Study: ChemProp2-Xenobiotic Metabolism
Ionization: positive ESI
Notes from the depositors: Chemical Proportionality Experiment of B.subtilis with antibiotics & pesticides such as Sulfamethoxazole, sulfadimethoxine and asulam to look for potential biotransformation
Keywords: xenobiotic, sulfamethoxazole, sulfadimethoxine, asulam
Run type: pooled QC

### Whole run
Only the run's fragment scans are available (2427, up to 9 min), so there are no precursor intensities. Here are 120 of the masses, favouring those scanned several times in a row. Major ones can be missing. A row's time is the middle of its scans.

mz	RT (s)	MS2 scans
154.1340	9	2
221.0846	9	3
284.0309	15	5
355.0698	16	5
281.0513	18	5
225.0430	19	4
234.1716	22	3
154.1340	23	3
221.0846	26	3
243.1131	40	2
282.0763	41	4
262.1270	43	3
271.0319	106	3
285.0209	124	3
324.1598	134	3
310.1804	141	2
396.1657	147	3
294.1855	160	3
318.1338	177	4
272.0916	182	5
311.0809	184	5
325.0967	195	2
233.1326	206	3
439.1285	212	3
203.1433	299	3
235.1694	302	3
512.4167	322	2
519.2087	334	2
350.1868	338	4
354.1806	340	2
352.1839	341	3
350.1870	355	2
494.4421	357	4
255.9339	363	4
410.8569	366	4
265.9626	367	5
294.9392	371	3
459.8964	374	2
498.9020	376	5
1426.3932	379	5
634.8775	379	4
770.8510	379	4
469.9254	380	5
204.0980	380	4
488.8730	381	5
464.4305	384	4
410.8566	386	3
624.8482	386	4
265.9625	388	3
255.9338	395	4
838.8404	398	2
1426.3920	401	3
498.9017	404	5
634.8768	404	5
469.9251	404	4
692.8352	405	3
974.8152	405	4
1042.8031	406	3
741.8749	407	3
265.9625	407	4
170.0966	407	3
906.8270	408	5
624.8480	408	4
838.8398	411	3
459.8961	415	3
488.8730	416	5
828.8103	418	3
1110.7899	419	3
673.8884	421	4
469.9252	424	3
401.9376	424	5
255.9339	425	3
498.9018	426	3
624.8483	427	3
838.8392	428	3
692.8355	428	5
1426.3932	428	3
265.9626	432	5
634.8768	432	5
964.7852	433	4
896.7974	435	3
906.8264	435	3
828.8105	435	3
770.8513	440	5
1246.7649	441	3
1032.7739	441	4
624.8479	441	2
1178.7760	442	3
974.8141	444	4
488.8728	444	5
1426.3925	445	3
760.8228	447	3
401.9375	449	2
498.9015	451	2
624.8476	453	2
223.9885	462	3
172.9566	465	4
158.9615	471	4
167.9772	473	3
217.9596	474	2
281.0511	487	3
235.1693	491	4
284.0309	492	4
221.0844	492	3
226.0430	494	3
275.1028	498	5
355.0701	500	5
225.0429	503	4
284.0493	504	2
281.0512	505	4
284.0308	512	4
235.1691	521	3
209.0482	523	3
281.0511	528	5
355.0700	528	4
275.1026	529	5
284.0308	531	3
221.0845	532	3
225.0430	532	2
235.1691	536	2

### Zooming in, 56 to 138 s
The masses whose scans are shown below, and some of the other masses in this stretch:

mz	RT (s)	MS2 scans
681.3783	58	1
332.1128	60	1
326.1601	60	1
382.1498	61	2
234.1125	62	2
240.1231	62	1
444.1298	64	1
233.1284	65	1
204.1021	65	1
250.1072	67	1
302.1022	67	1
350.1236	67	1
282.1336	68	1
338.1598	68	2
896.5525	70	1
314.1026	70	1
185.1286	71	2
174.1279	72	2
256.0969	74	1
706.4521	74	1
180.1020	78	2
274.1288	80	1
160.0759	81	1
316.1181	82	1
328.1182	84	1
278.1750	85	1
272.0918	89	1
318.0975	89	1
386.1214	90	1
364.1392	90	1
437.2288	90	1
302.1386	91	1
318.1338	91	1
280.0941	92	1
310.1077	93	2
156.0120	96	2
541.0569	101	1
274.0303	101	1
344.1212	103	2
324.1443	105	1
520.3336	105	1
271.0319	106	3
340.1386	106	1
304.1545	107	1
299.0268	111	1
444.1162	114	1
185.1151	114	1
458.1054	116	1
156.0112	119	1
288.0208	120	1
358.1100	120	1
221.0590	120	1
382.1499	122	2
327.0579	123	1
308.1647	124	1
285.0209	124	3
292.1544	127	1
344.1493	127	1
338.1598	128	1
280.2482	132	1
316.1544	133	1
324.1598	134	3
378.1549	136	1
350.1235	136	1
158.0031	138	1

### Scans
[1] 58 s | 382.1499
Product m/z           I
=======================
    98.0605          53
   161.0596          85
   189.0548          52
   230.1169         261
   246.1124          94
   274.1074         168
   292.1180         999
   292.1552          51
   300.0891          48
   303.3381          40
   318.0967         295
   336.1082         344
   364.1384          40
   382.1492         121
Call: Ion formula probably C18H24NO8+. Confidence 0.50.
Peak formulas, by exact mass: 98.0605: C5H8NO+ | 161.0596: C10H9O2+ | 189.0548: C11H9O3+ (C7H15NO5 lost) | 246.1124: C14H16NO3+ (C4H8O5 lost) | 274.1074: C15H16NO4+ (C3H8O4 lost) | 292.1180: C15H18NO5+ (C3H6O3 lost) | 292.1552: C16H22NO4+ (C2H2O4 lost) | 336.1082: C16H18NO7+ (C2H6O lost) | 382.1492: C18H24NO8+ (precursor)

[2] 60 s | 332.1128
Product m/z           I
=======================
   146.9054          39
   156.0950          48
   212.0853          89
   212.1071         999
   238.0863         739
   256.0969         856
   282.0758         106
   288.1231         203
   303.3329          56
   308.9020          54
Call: Likely formula C17H17NO6 ([M+H]+, ion C17H18NO6+). Confidence 0.87.
Chance of each structure for C17H17NO6 [M+H]+: COC(=O)c1ccccc1C1C(C(=O)O)=C(C)N=C(C)C1C(=O)O (in silico): 14% | none of these: 86%
Peak formulas, by exact mass: 212.1071: C14H14NO+ (C3H4O5 lost) | 238.0863: C15H12NO2+ (C2H6O4 lost) | 256.0969: C15H14NO3+ (C2H4O3 lost) | 282.0758: C16H12NO4+ | 288.1231: C16H18NO4+ (CO2 lost)

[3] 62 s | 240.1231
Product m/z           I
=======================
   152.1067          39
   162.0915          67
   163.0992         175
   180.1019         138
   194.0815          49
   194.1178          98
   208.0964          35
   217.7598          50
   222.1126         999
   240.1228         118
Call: Likely formula C12H17NO4 ([M+H]+, ion C12H18NO4+). Confidence 0.91.
Peak formulas, by exact mass: 162.0915: C10H12NO+ (C2H6O3 lost) | 163.0992: C10H13NO+• | 180.1019: C10H14NO2+ (C2H4O2 lost) | 194.0815: C10H12NO3+ (C2H6O lost) | 194.1178: C11H16NO2+ (CH2O2 lost) | 222.1126: C12H16NO3+ (H2O lost) | 240.1228: C12H18NO4+ (precursor)

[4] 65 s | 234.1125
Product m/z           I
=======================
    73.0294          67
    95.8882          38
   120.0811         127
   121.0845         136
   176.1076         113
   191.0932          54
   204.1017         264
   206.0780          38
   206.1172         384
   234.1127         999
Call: Composition C13H16NO3+; not identified further. Confidence 0.94.
Chance of each structure for C13H15NO3 [M+H]+: COc1cc2c(cc1C=O)N(C)C(=O)C(C)C2: 19% | COc1cc2c(cc1C=O)N(C)C(=O)CC2C: 4% | none of these: 77%
Peak formulas, by exact mass: 73.0294: C3H5O2+ (C10H11NO lost) | 120.0811: C8H10N+ (C5H6O3 lost) | 176.1076: C11H14NO+ (C2H2O2 lost) | 204.1017: C12H14NO2+ (CH2O lost) | 206.1172: C12H16NO2+ (CO lost) | 234.1127: C13H16NO3+ (precursor)

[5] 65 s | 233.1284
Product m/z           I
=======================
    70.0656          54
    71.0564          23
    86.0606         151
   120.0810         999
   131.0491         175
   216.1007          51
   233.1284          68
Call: Likely formula C13H16N2O2 ([M+H]+, ion C13H17N2O2+). Confidence 0.87. Likely class: Carboxylic acids and derivatives.
Chance of each structure for C13H16N2O2 [M+H]+: NC(Cc1ccccc1)C(=O)N1CCCC1=O (in silico): 9% | 3-benzyl-1,6-dimethylpiperazine-2,5-dione, CC1C(=O)NC(Cc2ccccc2)C(=O)N1C: 4% | none of these: 87%
Peak formulas, by exact mass: 70.0656: C4H8N+ (C9H9NO2 lost) | 86.0606: C4H8NO+ (C9H9NO lost) | 120.0810: C8H10N+ (C5H7NO2 lost) | 131.0491: C9H7O+ (C4H10N2O lost) | 233.1284: C13H17N2O2+ (precursor)

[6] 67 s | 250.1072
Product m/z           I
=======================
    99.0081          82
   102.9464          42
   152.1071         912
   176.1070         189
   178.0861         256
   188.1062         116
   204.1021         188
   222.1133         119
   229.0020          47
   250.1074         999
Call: Composition C13H16NO4+; not identified further. Confidence 0.99.
Peak formulas, by exact mass: 99.0081: C4H3O3+ (C9H13NO lost) | 152.1071: C9H14NO+ (C4H2O3 lost) | 176.1070: C11H14NO+ (C2H2O3 lost) | 178.0861: C10H12NO2+ (C3H4O2 lost) | 204.1021: C12H14NO2+ (CH2O2 lost) | 222.1133: C12H16NO3+ (CO lost) | 250.1074: C13H16NO4+ (precursor)

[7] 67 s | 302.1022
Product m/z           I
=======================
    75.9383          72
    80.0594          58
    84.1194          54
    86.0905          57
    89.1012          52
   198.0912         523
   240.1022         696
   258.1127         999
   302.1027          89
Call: Mass differences fit CO2 to 258.1127. Candidate ion formulas, none certain: C16H16NO5+ 0.83. The first would be C16H15NO5 as [M+H]+. If C16H16NO5+: fragments: 258.1127 C15H16NO3+, 240.1022 C15H14NO2+, 198.0912 C13H12NO+. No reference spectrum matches.

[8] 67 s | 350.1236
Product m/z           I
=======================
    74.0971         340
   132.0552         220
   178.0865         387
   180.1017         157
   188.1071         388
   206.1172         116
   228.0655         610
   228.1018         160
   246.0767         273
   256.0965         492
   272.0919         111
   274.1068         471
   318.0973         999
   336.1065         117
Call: Likely formula C17H19NO7 ([M+H]+, ion C17H20NO7+). Confidence 0.91.
Peak formulas, by exact mass: 74.0971: C4H12N+ | 178.0865: C10H12NO2+ (C7H8O5 lost) | 180.1017: C10H14NO2+ (C7H6O5 lost) | 188.1071: C12H14NO+ (C5H6O6 lost) | 206.1172: C12H16NO2+ (C5H4O5 lost) | 228.0655: C13H10NO3+ (C4H10O4 lost) | 228.1018: C14H14NO2+ (C3H6O5 lost) | 246.0767: C13H12NO4+ (C4H8O3 lost) | 256.0965: C15H14NO3+ (C2H6O4 lost) | 272.0919: C15H14NO4+ (C2H6O3 lost) | 318.0973: C16H16NO6+ (CH4O lost)

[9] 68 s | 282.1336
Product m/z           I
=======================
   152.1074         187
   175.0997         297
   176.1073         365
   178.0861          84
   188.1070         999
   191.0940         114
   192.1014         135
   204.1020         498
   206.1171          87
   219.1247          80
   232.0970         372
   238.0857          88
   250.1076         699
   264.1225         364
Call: Likely formula C14H19NO5 ([M+H]+, ion C14H20NO5+). Confidence 0.96.
Peak formulas, by exact mass: 152.1074: C9H14NO+ (C5H6O4 lost) | 175.0997: C11H13NO+• | 176.1073: C11H14NO+ (C3H6O4 lost) | 178.0861: C10H12NO2+ (C4H8O3 lost) | 188.1070: C12H14NO+ (C2H6O4 lost) | 191.0940: C11H13NO2+• | 192.1014: C11H14NO2+ (C3H6O3 lost) | 204.1020: C12H14NO2+ (C2H6O3 lost) | 206.1171: C12H16NO2+ (C2H4O3 lost) | 232.0970: C13H14NO3+ | 250.1076: C13H16NO4+ (CH4O lost)

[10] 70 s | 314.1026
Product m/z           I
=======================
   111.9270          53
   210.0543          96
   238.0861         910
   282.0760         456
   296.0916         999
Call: Likely formula C17H15NO5 ([M+H]+, ion C17H16NO5+). Confidence 0.88.
Peak formulas, by exact mass: 238.0861: C15H12NO2+ (C2H4O3 lost) | 282.0760: C16H12NO4+ (CH4O lost) | 296.0916: C17H14NO4+ (H2O lost)

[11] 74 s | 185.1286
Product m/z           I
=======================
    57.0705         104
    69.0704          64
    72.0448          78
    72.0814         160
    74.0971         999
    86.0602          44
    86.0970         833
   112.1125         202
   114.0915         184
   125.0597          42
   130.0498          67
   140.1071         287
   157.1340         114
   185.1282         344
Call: Composition C9H17N2O2+; not identified further. Confidence 1.00. Likely class: Carboxylic acids and derivatives.
Chance of each structure for C9H16N2O2 [M+H]+: 3-methyl-6-(2-methylpropyl)piperazine-2,5-dione, CC(C)CC1NC(=O)C(C)NC1=O: 16% | 3-[(2S)-Butan-2-yl]-6-methylpiperazine-2,5-dione, CCC(C)C1NC(=O)C(C)NC1=O: 8% | none of these: 76%
Peak formulas, by exact mass: 57.0705: C4H9+ (C5H8N2O2 lost) | 69.0704: C5H9+ (C4H8N2O2 lost) | 72.0448: C3H6NO+ (C6H11NO lost) | 72.0814: C4H10N+ (C5H7NO2 lost) | 74.0971: C4H12N+ (C5H5NO2 lost) | 86.0602: C4H8NO+ (C5H9NO lost) | 86.0970: C5H12N+ (C4H5NO2 lost) | 112.1125: C7H14N+ (C2H3NO2 lost) | 114.0915: C6H12NO+ (C3H5NO lost) | 125.0597: C7H9O2+ (C2H8N2 lost) | 140.1071: C8H14NO+ (CH3NO lost) | 157.1340: C8H17N2O+ (CO lost) | 185.1282: C9H17N2O2+ (precursor)

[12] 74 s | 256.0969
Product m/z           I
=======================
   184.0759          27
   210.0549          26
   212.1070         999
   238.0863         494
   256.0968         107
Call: Likely formula C15H13NO3 ([M+H]+, ion C15H14NO3+). Confidence 0.94.
Peak formulas, by exact mass: 212.1070: C14H14NO+ (CO2 lost) | 238.0863: C15H12NO2+ (H2O lost) | 256.0968: C15H14NO3+ (precursor)

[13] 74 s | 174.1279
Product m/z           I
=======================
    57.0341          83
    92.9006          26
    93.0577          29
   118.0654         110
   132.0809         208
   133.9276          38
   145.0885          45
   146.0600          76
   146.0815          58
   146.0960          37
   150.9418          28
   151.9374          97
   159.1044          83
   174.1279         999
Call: Likely formula C12H15N ([M+H]+, ion C12H16N+). Confidence 0.91.
Chance of each structure for C12H15N [M+H]+: 2,2,4-Trimethyl-1,2-dihydroquinoline, CC1=CC(C)(C)Nc2ccccc21: 29% | none of these: 71%
Peak formulas, by exact mass: 93.0577: C6H7N+• | 118.0654: C8H8N+ (C4H8 lost) | 132.0809: C9H10N+ (C3H6 lost) | 145.0885: C10H11N+• | 146.0960: C10H12N+ (C2H4 lost) | 159.1044: C11H13N+• | 174.1279: C12H16N+ (precursor)

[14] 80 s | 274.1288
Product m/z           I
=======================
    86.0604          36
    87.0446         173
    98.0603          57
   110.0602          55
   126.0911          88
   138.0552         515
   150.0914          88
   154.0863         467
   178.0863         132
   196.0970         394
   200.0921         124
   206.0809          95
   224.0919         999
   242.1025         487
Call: Likely formula C12H19NO6 ([M+H]+, ion C12H20NO6+). Confidence 0.86. Likely class: Carboxylic acids and derivatives.
Peak formulas, by exact mass: 87.0446: C4H7O2+ (C8H13NO4 lost) | 98.0603: C5H8NO+ (C7H12O5 lost) | 110.0602: C6H8NO+ (C6H12O5 lost) | 126.0911: C7H12NO+ (C5H8O5 lost) | 138.0552: C7H8NO2+ (C5H12O4 lost) | 150.0914: C9H12NO+ (C3H8O5 lost) | 154.0863: C8H12NO2+ (C4H8O4 lost) | 178.0863: C10H12NO2+ | 196.0970: C10H14NO3+ (C2H6O3 lost) | 200.0921: C9H14NO4+ (C3H6O2 lost) | 206.0809: C11H12NO3+ | 224.0919: C11H14NO4+ | 242.1025: C11H16NO5+ (CH4O lost)

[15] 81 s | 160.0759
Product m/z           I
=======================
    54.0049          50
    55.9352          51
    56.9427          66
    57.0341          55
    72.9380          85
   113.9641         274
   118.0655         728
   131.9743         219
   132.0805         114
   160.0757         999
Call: Likely formula C10H9NO ([M+H]+, ion C10H10NO+). Confidence 0.95. Likely class: Indoles and derivatives.
Chance of each structure for C10H9NO [M+H]+: 3-Acetylindole, CC(=O)c1c[nH]c2ccccc12: 15% | Indole-3-acetaldehyde, O=CCc1c[nH]c2ccccc12: 7% | none of these: 78%
Peak formulas, by exact mass: 57.0341: C3H5O+ (C7H5N lost) | 118.0655: C8H8N+ (C2H2O lost) | 132.0805: C9H10N+ (CO lost) | 160.0757: C10H10NO+ (precursor)

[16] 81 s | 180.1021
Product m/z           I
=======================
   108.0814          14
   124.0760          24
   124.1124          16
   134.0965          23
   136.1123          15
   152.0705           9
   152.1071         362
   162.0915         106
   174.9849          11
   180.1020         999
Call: Composition C10H14NO2+; not identified further. Confidence 1.00.
Peak formulas, by exact mass: 124.0760: C7H10NO+ (C3H4O lost) | 124.1124: C8H14N+ (C2O2 lost) | 134.0965: C9H12N+ (CH2O2 lost) | 136.1123: C9H14N+ (CO2 lost) | 152.1071: C9H14NO+ (CO lost) | 162.0915: C10H12NO+ (H2O lost) | 180.1020: C10H14NO2+ (precursor)

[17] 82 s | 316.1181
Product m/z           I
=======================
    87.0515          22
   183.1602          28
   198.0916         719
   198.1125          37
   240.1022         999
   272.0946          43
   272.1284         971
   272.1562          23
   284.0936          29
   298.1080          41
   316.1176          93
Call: Ion formula probably C17H18NO5+. Confidence 0.52.
Peak formulas, by exact mass: 198.0916: C13H12NO+ (C4H6O4 lost) | 240.1022: C15H14NO2+ (C2H4O3 lost) | 272.1284: C16H18NO3+ (CO2 lost) | 298.1080: C17H16NO4+ (H2O lost) | 316.1176: C17H18NO5+ (precursor)

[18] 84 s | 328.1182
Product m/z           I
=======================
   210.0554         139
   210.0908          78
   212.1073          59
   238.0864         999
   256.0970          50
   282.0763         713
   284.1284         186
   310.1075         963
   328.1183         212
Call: Likely formula C18H17NO5 ([M+H]+, ion C18H18NO5+). Confidence 0.98.
Peak formulas, by exact mass: 210.0554: C13H8NO2+ (C5H10O3 lost) | 212.1073: C14H14NO+ (C4H4O4 lost) | 238.0864: C15H12NO2+ (C3H6O3 lost) | 256.0970: C15H14NO3+ (C3H4O2 lost) | 282.0763: C16H12NO4+ (C2H6O lost) | 284.1284: C17H18NO3+ (CO2 lost) | 310.1075: C18H16NO4+ (H2O lost) | 328.1183: C18H18NO5+ (precursor)

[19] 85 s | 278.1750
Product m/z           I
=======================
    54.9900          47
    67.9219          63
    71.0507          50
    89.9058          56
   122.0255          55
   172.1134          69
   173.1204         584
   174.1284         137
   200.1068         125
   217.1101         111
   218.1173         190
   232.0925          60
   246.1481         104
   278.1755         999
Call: Composition C16H24NO3+; not identified further. Confidence 0.95.
Peak formulas, by exact mass: 172.1134: C12H14N+ (C4H10O3 lost) | 173.1204: C12H15N+• | 174.1284: C12H16N+ (C4H8O3 lost) | 200.1068: C13H14NO+ | 217.1101: C13H15NO2+• | 218.1173: C13H16NO2+ (C3H8O lost) | 278.1755: C16H24NO3+ (precursor)

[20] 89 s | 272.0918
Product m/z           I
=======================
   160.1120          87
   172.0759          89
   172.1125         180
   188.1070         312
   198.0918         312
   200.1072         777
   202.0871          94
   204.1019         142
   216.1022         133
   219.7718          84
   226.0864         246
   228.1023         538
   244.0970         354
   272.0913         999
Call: Composition C15H14NO4+; not identified further. Confidence 0.99.
Peak formulas, by exact mass: 172.0759: C11H10NO+ (C4H4O3 lost) | 172.1125: C12H14N+ (C3O4 lost) | 188.1070: C12H14NO+ (C3O3 lost) | 198.0918: C13H12NO+ (C2H2O3 lost) | 200.1072: C13H14NO+ (C2O3 lost) | 202.0871: C12H12NO2+ (C3H2O2 lost) | 216.1022: C13H14NO2+ (C2O2 lost) | 226.0864: C14H12NO2+ (CH2O2 lost) | 228.1023: C14H14NO2+ (CO2 lost) | 244.0970: C14H14NO3+ (CO lost) | 272.0913: C15H14NO4+ (precursor)

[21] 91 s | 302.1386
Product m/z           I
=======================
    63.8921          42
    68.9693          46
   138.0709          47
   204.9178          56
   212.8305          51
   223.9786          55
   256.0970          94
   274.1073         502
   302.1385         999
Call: Likely formula C17H19NO4 ([M+H]+, ion C17H20NO4+). Confidence 0.74.
Chance of each structure for C17H21NO5 [M+H-H2O]+: CCOC(=O)C1=C(C)NC(C)=C(C(=O)OCC)C1c1ccco1: 14% | none of these: 86%
Peak formulas, by exact mass: 256.0970: C15H14NO3+ (C2H6O lost) | 274.1073: C15H16NO4+ (C2H4 lost) | 302.1385: C17H20NO4+ (precursor)

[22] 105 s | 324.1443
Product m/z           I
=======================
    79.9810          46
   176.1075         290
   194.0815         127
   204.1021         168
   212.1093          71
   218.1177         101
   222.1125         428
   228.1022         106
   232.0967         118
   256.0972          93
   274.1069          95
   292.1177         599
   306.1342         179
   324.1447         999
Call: Likely formula C16H21NO6 ([M+H]+, ion C16H22NO6+). Confidence 0.72.
Peak formulas, by exact mass: 176.1075: C11H14NO+ (C5H8O5 lost) | 194.0815: C10H12NO3+ (C6H10O3 lost) | 204.1021: C12H14NO2+ (C4H8O4 lost) | 218.1177: C13H16NO2+ (C3H6O4 lost) | 222.1125: C12H16NO3+ (C4H6O3 lost) | 228.1022: C14H14NO2+ | 232.0967: C13H14NO3+ (C3H8O3 lost) | 256.0972: C15H14NO3+ | 292.1177: C15H18NO5+ (CH4O lost) | 306.1342: C16H20NO5+ (H2O lost) | 324.1447: C16H22NO6+ (precursor)

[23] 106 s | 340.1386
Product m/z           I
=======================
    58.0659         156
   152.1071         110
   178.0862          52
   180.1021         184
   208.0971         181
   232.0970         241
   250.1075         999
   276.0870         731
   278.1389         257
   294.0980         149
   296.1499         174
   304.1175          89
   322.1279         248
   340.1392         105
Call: Ion formula probably C16H22NO7+. Confidence 0.65.
Peak formulas, by exact mass: 58.0659: C3H8N+ | 152.1071: C9H14NO+ (C7H8O6 lost) | 178.0862: C10H12NO2+ (C6H10O5 lost) | 180.1021: C10H14NO2+ (C6H8O5 lost) | 208.0971: C11H14NO3+ (C5H8O4 lost) | 232.0970: C13H14NO3+ (C3H8O4 lost) | 250.1075: C13H16NO4+ (C3H6O3 lost) | 276.0870: C14H14NO5+ | 278.1389: C15H20NO4+ (CH2O3 lost) | 294.0980: C14H16NO6+ (C2H6O lost) | 296.1499: C15H22NO5+ (CO2 lost) | 340.1392: C16H22NO7+ (precursor)

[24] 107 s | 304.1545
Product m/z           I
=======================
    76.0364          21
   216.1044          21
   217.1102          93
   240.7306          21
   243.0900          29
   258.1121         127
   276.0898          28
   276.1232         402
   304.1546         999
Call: Likely formula C17H21NO4 ([M+H]+, ion C17H22NO4+). Confidence 0.80.
Peak formulas, by exact mass: 217.1102: C13H15NO2+• | 258.1121: C15H16NO3+ (C2H6O lost) | 276.1232: C15H18NO4+ (C2H4 lost) | 304.1546: C17H22NO4+ (precursor)

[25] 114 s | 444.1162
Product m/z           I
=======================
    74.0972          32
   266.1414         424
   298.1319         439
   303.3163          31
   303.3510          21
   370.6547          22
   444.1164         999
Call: Candidate ion formulas, none certain: C13H29NNaO10P2+ 0.16. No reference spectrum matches.

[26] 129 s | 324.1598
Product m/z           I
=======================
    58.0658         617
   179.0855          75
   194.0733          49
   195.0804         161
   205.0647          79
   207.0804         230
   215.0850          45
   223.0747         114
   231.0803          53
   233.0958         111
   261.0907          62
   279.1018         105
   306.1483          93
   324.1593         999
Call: Likely formula C20H21NO3 ([M+H]+, ion C20H22NO3+). Confidence 0.87.
Peak formulas, by exact mass: 58.0658: C3H8N+ | 179.0855: C14H11+ (C6H11NO3 lost) | 195.0804: C14H11O+ (C6H11NO2 lost) | 205.0647: C15H9O+ (C5H13NO2 lost) | 207.0804: C15H11O+ (C5H11NO2 lost) | 231.0803: C17H11O+ | 233.0958: C17H13O+ (C3H9NO2 lost) | 261.0907: C18H13O2+ | 279.1018: C18H15O3+ (C2H7N lost) | 324.1593: C20H22NO3+ (precursor)

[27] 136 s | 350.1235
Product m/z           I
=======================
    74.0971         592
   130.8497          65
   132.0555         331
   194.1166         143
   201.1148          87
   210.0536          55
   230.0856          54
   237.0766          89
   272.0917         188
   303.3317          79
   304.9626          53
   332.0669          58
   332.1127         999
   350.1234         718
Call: Ion formula probably C17H20NO7+. This ion alone may not settle the call. Confidence 0.76.
Peak formulas, by exact mass: 74.0971: C4H12N+ | 237.0766: C12H13O5+ (C5H7NO2 lost) | 272.0917: C15H14NO4+ (C2H6O3 lost) | 332.1127: C17H18NO6+ (H2O lost) | 350.1234: C17H20NO7+ (precursor)

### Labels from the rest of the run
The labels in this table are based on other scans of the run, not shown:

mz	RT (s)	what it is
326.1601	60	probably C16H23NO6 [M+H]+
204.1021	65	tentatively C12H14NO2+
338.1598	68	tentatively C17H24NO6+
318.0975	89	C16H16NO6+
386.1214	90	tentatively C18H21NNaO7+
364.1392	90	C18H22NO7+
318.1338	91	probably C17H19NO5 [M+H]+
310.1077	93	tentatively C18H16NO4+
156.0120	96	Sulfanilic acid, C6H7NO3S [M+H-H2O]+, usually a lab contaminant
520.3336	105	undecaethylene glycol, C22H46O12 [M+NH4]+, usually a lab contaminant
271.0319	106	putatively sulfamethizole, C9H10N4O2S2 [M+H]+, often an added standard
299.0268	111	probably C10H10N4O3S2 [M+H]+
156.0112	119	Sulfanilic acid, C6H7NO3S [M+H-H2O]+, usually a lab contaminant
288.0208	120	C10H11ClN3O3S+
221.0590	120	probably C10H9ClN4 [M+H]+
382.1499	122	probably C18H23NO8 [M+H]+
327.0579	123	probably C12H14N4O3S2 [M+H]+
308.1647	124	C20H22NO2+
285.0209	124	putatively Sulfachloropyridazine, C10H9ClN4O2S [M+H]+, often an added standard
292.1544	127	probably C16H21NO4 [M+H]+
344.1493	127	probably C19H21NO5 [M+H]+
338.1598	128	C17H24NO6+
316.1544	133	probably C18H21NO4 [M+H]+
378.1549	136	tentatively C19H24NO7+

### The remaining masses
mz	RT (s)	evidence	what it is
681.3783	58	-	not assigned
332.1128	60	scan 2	probably C17H17NO6 [M+H]+
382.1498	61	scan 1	tentatively C18H24NO8+
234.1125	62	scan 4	C13H16NO3+
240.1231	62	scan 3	probably C12H17NO4 [M+H]+
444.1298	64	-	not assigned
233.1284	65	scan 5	probably C13H16N2O2 [M+H]+
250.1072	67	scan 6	C13H16NO4+
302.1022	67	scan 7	not assigned
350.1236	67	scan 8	probably C17H19NO7 [M+H]+
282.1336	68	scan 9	probably C14H19NO5 [M+H]+
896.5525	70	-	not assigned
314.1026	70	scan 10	probably C17H15NO5 [M+H]+
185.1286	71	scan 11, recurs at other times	C9H17N2O2+ (perhaps background, or a peak's tail)
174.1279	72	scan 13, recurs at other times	probably C12H15N [M+H]+ (perhaps background, or a peak's tail)
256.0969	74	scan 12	probably C15H13NO3 [M+H]+
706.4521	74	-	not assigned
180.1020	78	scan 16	C10H14NO2+
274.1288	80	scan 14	probably C12H19NO6 [M+H]+
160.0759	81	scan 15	probably C10H9NO [M+H]+
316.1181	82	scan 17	tentatively C17H18NO5+
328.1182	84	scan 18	probably C18H17NO5 [M+H]+
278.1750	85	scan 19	C16H24NO3+
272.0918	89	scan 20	C15H14NO4+
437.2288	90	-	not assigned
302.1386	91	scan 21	probably C17H19NO4 [M+H]+
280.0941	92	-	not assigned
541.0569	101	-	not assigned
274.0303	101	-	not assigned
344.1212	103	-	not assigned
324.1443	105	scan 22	probably C16H21NO6 [M+H]+
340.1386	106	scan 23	tentatively C16H22NO7+
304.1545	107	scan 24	probably C17H21NO4 [M+H]+
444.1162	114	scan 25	not assigned
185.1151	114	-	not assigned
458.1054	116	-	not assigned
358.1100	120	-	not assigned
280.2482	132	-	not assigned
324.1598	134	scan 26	probably C20H21NO3 [M+H]+
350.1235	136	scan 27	tentatively C17H20NO7+
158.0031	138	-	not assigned